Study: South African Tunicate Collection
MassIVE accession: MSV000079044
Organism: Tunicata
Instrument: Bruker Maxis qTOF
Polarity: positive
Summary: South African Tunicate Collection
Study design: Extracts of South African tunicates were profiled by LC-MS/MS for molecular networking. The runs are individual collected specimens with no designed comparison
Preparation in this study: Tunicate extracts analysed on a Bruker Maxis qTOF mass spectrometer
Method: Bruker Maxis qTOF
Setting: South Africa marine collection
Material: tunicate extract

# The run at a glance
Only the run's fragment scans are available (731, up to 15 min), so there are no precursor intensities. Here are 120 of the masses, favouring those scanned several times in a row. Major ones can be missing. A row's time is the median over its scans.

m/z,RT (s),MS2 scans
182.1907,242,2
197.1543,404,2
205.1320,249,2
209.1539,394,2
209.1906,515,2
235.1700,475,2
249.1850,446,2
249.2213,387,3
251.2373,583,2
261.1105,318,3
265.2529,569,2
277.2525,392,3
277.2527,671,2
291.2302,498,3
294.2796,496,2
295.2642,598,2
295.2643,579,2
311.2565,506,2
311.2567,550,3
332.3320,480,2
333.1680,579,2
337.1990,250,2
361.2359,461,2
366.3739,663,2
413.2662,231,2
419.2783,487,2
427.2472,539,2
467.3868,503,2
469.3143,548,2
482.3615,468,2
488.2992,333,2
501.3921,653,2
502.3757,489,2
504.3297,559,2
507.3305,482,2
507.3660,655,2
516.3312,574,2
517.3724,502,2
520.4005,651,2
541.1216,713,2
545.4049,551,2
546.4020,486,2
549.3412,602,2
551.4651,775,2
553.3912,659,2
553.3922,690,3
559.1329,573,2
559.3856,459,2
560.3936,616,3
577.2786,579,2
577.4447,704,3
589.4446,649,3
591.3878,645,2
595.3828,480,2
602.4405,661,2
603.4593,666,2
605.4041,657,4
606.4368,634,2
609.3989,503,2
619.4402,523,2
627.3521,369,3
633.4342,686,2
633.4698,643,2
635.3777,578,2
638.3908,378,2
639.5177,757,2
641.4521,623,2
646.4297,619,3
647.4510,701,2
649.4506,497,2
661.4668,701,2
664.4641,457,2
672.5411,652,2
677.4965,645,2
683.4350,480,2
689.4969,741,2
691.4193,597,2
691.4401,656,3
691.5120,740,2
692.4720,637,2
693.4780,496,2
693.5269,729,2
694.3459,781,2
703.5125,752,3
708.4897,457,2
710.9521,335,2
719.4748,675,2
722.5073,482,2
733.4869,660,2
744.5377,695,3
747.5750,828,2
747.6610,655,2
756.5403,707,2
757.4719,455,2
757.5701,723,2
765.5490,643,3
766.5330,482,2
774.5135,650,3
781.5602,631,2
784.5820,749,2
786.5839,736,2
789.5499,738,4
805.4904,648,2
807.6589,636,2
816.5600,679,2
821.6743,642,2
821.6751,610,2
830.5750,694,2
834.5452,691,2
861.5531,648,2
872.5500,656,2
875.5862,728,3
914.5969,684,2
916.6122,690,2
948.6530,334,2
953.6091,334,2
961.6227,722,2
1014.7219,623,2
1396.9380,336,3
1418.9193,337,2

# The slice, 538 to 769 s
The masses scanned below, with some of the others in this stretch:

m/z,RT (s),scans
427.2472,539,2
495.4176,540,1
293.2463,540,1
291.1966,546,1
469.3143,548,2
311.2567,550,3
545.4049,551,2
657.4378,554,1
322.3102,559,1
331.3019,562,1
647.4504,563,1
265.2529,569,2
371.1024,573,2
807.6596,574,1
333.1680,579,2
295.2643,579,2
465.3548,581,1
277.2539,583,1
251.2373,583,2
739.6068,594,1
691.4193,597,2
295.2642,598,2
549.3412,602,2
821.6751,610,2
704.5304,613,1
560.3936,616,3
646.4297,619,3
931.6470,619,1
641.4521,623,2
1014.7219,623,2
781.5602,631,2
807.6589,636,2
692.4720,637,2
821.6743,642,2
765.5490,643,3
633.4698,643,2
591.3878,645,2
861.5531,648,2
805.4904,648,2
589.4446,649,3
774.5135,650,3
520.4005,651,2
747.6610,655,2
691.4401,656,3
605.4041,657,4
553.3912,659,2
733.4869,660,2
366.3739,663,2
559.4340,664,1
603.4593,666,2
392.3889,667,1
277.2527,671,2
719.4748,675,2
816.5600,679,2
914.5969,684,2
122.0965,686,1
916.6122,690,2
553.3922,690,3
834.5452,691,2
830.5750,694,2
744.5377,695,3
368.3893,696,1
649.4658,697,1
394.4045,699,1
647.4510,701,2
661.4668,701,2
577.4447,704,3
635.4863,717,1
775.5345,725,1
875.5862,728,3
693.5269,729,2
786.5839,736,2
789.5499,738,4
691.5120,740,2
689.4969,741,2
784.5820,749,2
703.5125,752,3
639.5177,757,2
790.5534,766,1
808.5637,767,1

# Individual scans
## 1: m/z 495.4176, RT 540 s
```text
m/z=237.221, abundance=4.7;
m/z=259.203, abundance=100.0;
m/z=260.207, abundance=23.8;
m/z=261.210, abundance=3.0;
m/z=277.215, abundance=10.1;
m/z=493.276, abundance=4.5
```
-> The ion is C32H56NaO2+.
Peak formulas, by exact mass:
- 259.203 = C16H28NaO+

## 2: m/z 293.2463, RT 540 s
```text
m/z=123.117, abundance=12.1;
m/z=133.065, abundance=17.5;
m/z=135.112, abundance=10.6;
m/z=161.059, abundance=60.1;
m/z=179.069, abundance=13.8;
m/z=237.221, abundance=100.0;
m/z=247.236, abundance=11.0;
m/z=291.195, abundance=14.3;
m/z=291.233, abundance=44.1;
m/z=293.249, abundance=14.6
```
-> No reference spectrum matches. No confident formula.

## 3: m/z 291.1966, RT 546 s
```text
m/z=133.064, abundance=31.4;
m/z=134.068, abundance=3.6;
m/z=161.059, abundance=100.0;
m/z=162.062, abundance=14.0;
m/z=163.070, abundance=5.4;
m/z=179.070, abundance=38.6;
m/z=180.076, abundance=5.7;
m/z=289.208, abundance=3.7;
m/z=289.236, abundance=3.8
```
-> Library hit: Octinoxate; C18H26O3; [M+H]+; CCCCC(CC)COC(=O)C=Cc1ccc(OC)cc1.
Peak formulas, by exact mass:
- 179.070 = C10H11O3+ from *OC(=O)C=Cc1ccc(OC)cc1
- 161.059 = C10H9O2+ from *C(=O)C=Cc1ccc(OC)cc1
- 133.064 = C9H9O+ from *C=Cc1ccc(OC)cc1

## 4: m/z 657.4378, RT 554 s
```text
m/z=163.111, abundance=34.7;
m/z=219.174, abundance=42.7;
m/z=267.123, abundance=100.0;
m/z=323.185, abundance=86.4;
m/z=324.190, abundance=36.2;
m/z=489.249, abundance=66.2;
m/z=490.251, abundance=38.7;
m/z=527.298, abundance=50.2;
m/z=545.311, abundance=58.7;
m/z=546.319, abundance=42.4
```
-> [M+H]+ of C39H60O8; best candidate, uncertain: CC(C)(C)c1cc(CCC(=O)OCC(CO)(CO)COC(=O)CCc2cc(C(C)(C)C)c(O)c(C(C)(C)C)c2)cc(C(C)(C)C)c1O. Class: Benzene and substituted derivatives.
Peak formulas, by exact mass:
- 545.311 = C31H45O8+
- 527.298 = C31H43O7+
- 489.249 = C27H37O8+
- 323.185 = C18H27O5+
- 267.123 = C14H19O5+
- 219.174 = C15H23O+
Structure candidates for C39H60O8 [M+H]+, most likely first:
- CC(C)(C)c1cc(CCC(=O)OCC(CO)(CO)COC(=O)CCc2cc(C(C)(C)C)c(O)c(C(C)(C)C)c2)cc(C(C)(C)C)c1O: 0.58
- CC(C)(C)c1cc(CCC(=O)OCC(C)(COC(=O)CCc2cc(C(C)(C)C)c(O)c(C(C)(C)C)c2)C(O)O)cc(C(C)(C)C)c1O: 0.04
- none of these: 0.38

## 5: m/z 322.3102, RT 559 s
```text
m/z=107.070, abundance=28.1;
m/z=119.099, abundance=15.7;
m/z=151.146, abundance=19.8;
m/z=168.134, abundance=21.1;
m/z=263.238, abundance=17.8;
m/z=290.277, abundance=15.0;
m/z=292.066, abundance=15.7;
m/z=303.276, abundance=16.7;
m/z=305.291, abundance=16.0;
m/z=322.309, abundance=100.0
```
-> Ion formula probably C21H40NO+. A better scan would help confirm this.

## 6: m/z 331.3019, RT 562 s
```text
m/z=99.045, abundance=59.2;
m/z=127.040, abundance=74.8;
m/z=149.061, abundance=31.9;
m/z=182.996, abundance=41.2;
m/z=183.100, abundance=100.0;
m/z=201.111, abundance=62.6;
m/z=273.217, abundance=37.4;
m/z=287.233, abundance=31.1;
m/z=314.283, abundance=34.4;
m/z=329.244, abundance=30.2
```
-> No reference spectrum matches. No confident formula. Small ions: 99.045 C5H7O2+.

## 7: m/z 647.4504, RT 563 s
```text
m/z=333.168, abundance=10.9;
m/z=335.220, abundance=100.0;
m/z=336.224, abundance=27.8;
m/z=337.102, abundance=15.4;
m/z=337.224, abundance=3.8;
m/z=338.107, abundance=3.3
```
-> The ion is C36H64NaO8+.

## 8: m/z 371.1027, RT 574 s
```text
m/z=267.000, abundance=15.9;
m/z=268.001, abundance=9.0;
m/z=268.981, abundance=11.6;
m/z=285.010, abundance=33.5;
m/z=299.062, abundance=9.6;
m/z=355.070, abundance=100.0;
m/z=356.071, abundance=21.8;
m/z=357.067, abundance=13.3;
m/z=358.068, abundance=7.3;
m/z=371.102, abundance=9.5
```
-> Reads as siloxane background ion.

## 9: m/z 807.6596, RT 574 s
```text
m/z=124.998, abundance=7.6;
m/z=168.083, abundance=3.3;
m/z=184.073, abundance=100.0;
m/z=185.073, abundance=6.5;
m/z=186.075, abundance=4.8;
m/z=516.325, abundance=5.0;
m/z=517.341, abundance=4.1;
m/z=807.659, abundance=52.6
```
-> The ion is C44H92N2O8P+.
Peak formulas, by exact mass:
- 184.073 = C5H15NO4P+
- 124.998 = C4HN2O3+

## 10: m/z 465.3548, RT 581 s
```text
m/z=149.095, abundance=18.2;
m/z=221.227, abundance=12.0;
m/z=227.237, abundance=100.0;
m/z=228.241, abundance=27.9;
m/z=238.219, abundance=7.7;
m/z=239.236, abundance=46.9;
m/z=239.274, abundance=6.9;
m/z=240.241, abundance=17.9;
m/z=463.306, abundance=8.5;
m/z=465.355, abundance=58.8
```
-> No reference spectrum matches. Tentative formulas, best first: C28H49O5+ 0.23.

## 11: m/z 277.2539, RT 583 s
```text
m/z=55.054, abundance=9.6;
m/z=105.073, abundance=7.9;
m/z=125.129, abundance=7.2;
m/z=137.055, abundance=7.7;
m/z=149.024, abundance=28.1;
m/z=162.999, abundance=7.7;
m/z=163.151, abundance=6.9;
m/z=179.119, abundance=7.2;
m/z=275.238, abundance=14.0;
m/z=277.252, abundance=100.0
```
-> Ion formula probably C19H33O+. A better scan would help confirm this.

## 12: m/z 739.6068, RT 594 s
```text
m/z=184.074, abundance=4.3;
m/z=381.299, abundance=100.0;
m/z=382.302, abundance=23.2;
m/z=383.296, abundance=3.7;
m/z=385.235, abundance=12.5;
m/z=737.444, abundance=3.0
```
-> The ion is C42H84NaO8+.

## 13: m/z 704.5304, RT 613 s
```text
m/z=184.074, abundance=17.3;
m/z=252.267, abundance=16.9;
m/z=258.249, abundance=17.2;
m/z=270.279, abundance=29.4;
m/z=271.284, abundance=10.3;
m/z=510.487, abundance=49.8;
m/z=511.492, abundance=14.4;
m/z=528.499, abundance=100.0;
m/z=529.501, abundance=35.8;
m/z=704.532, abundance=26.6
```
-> Ion C38H74NO10+, likely [M+H]+ of C38H73NO10; structure open. Class: Sphingolipids.
Peak formulas, by exact mass:
- 704.532 = C38H74NO10+ precursor
- 528.499 = C32H66NO4+
- 510.487 = C32H64NO3+
- 270.279 = C17H36NO+
Structure candidates for C38H73NO10 [M+H]+, most likely first:
- Alpha-Galactouronosylceramide II, CCCCCCCCCCCCCCCC(O)C(COC1OC(C(=O)O)C(O)C(O)C1O)NC(=O)C(O)CCCCCCCCCCCC: 0.48
- CCCCCCCCCCCCCCC(O)C(COC1OC(C(=O)O)C(O)C(O)C1O)NC(=O)C(O)CCCCCCCCCCCCC (in silico): 0.05
- none of these: 0.47

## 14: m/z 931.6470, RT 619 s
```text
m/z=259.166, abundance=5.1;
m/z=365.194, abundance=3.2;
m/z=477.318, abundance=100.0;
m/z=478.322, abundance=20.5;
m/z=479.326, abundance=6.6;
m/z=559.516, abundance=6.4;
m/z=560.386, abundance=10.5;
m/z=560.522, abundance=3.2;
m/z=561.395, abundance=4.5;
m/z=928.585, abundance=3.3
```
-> Ion formula probably C52H92NaO12+.
Peak formulas, by exact mass:
- 561.395 = C28H58NaO9+
- 259.166 = C15H24NaO2+

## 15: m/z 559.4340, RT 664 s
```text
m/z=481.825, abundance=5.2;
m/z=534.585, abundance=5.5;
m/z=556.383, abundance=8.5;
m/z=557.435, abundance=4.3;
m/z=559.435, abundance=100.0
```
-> Ion formula probably C35H59O5+.

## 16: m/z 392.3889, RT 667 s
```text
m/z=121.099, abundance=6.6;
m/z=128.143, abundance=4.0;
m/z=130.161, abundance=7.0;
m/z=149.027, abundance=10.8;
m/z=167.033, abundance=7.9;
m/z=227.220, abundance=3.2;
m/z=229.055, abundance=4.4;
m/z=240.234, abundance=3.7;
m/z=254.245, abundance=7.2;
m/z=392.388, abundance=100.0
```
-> Ion C26H50NO+, likely [M+H]+ of C26H49NO; structure open.

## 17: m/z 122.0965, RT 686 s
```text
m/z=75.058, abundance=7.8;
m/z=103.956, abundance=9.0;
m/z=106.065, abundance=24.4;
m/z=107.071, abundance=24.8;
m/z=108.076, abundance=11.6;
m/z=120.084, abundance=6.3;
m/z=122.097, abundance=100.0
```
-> Ion formula probably C8H12N+. A better scan would help confirm this.

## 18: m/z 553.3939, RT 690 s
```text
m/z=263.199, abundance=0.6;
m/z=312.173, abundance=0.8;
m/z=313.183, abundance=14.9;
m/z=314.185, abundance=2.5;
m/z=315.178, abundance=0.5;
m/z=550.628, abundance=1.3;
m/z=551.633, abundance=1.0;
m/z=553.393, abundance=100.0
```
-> Ion C30H58NaO5S+, likely [M+Na]+ of C30H58O5S; structure open.
Structure candidates for C30H58O5S [M+Na]+, most likely first:
- Didodecyl 3,3'-sulphinylbispropionate, CCCCCCCCCCCCOC(=O)CC[S+]([O-])CCC(=O)OCCCCCCCCCCCC: 0.37
- none of these: 0.63

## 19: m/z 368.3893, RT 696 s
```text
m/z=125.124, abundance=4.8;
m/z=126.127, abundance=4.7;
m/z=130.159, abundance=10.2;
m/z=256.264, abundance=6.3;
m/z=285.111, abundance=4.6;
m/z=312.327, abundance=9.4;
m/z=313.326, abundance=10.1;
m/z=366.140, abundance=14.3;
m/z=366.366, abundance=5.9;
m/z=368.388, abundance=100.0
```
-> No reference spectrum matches. No confident formula. Precursor loses C4H8 to 312.327. Small ions: 130.159 C8H20N+, 126.127 C8H16N+.

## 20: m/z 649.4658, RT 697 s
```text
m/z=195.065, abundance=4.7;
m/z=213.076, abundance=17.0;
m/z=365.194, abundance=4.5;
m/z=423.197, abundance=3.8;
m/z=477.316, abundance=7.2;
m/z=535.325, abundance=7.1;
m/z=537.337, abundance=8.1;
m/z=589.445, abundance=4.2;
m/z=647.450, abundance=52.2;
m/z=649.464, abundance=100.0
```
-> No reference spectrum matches. Tentative formulas, best first: C36H66NaO8+ 0.24.

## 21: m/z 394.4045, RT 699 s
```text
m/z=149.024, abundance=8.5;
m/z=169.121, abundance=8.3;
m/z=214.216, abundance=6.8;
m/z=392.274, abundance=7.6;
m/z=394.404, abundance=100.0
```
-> Ion formula probably C26H52NO+.

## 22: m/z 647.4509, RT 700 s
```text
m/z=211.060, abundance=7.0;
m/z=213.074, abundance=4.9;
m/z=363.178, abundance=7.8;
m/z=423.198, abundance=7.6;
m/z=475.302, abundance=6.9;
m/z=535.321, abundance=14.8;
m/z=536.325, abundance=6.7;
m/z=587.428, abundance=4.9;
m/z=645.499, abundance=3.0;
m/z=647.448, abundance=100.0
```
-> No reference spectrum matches. Tentative formulas, best first: C36H64NaO8+ 0.08. Precursor loses C2H4O2 to 587.428.

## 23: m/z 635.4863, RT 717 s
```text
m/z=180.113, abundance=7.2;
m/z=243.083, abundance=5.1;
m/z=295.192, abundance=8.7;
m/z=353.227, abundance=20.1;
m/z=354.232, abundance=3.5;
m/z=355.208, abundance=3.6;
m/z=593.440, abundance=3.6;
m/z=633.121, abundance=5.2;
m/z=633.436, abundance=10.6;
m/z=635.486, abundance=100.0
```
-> Ion formula probably C36H68NaO7+. A better scan would help confirm this.

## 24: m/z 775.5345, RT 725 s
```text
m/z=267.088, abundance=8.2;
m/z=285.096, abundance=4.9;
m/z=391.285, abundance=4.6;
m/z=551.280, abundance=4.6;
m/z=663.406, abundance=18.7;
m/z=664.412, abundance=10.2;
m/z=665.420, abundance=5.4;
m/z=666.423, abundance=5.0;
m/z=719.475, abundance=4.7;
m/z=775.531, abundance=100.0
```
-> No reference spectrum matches. No confident formula. Precursor loses C4H8 to 719.475.

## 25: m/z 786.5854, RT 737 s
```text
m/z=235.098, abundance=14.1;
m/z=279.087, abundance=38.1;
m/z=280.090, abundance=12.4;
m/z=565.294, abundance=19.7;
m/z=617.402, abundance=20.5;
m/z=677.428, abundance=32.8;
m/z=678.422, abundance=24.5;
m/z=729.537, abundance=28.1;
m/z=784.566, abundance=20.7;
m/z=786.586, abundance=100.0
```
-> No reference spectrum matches. No confident formula.

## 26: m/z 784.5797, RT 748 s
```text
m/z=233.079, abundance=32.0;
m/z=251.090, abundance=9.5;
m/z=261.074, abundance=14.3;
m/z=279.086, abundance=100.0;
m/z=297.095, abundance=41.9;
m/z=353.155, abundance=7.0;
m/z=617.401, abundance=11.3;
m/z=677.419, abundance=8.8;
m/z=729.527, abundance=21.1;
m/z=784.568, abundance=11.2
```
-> Ion formula probably C44H83NO8P+. A better scan would help confirm this.

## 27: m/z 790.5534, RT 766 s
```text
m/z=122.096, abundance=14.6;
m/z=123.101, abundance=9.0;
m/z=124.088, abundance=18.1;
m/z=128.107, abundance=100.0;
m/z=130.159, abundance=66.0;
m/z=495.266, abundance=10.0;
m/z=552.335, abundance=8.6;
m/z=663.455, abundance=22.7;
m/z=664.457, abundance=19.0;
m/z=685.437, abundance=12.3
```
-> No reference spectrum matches. No confident formula. Small ions: 130.159 C8H20N+, 122.096 C8H12N+.

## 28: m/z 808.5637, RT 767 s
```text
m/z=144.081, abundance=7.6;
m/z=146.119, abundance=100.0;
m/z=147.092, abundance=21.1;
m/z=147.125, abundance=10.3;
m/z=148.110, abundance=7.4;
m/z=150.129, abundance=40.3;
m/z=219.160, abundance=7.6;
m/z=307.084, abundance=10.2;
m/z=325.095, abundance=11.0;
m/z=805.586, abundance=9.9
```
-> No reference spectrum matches. No confident formula. Small ions: 150.129 C10H16N+, 147.092 C9H11N2+, 146.119 C7H16NO2+, 144.081 C10H10N+.

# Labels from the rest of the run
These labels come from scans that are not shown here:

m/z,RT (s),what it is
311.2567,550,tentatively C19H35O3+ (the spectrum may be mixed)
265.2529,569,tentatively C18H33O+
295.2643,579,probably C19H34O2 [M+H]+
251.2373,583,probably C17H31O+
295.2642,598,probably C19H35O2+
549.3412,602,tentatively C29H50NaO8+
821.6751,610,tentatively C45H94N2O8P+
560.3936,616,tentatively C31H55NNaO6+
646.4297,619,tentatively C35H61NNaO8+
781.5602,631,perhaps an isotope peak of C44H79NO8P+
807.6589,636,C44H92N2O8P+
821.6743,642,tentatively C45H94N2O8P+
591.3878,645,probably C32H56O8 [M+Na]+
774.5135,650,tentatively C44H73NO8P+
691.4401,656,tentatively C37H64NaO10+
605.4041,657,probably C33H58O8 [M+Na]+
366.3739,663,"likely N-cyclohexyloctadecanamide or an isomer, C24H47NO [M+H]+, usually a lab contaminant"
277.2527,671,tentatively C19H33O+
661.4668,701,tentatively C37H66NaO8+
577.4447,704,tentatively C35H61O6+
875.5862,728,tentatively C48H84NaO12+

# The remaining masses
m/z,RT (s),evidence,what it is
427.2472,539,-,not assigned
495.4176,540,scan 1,C32H56NaO2+
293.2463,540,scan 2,not assigned
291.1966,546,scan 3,"putatively Octinoxate, C18H26O3 [M+H]+, usually a lab contaminant"
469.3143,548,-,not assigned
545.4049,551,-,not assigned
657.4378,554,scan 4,"tentatively CC(C)(C)c1cc(CCC(=O)OCC(CO)(CO)COC(=O)CCc2cc(C(C)(C)C)c(O)c(C(C)(C)C)c2)cc(C(C)(C)C)c1O, C39H60O8 [M+H]+, usually a lab contaminant"
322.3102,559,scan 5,tentatively C21H40NO+
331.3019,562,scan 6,not assigned
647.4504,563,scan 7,C36H64NaO8+
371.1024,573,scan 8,probably a siloxane background ion
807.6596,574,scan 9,C44H92N2O8P+
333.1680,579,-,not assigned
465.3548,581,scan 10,not assigned
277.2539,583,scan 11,tentatively C19H33O+
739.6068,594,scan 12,C42H84NaO8+
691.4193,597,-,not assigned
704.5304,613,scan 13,probably C38H73NO10 [M+H]+
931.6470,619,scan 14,tentatively C52H92NaO12+
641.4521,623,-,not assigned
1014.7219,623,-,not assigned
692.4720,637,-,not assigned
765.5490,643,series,"likely a PEG-type polymer or detergent, in a series 44.026 Da apart in neutral mass"
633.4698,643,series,"likely a PEG-type polymer or detergent, in a series 44.026 Da apart in neutral mass"
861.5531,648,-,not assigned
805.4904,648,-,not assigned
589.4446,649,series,"likely a PEG-type polymer or detergent, in a series 44.026 Da apart in neutral mass"
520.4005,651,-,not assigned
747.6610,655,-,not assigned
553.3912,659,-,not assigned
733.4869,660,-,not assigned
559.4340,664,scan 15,tentatively C35H59O5+
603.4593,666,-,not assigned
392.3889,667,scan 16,probably C26H49NO [M+H]+
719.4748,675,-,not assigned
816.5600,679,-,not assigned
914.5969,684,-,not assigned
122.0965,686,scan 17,tentatively C8H12N+
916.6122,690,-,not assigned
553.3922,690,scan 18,probably C30H58O5S [M+Na]+
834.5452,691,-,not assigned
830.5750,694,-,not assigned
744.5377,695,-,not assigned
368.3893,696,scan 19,not assigned
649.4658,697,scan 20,not assigned
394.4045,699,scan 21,tentatively C26H52NO+
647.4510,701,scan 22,not assigned
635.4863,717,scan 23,tentatively C36H68NaO7+
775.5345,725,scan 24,not assigned
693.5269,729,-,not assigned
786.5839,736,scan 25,not assigned
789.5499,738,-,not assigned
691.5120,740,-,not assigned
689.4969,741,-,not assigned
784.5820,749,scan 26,tentatively C44H83NO8P+
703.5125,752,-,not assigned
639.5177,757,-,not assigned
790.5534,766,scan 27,not assigned
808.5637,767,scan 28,not assigned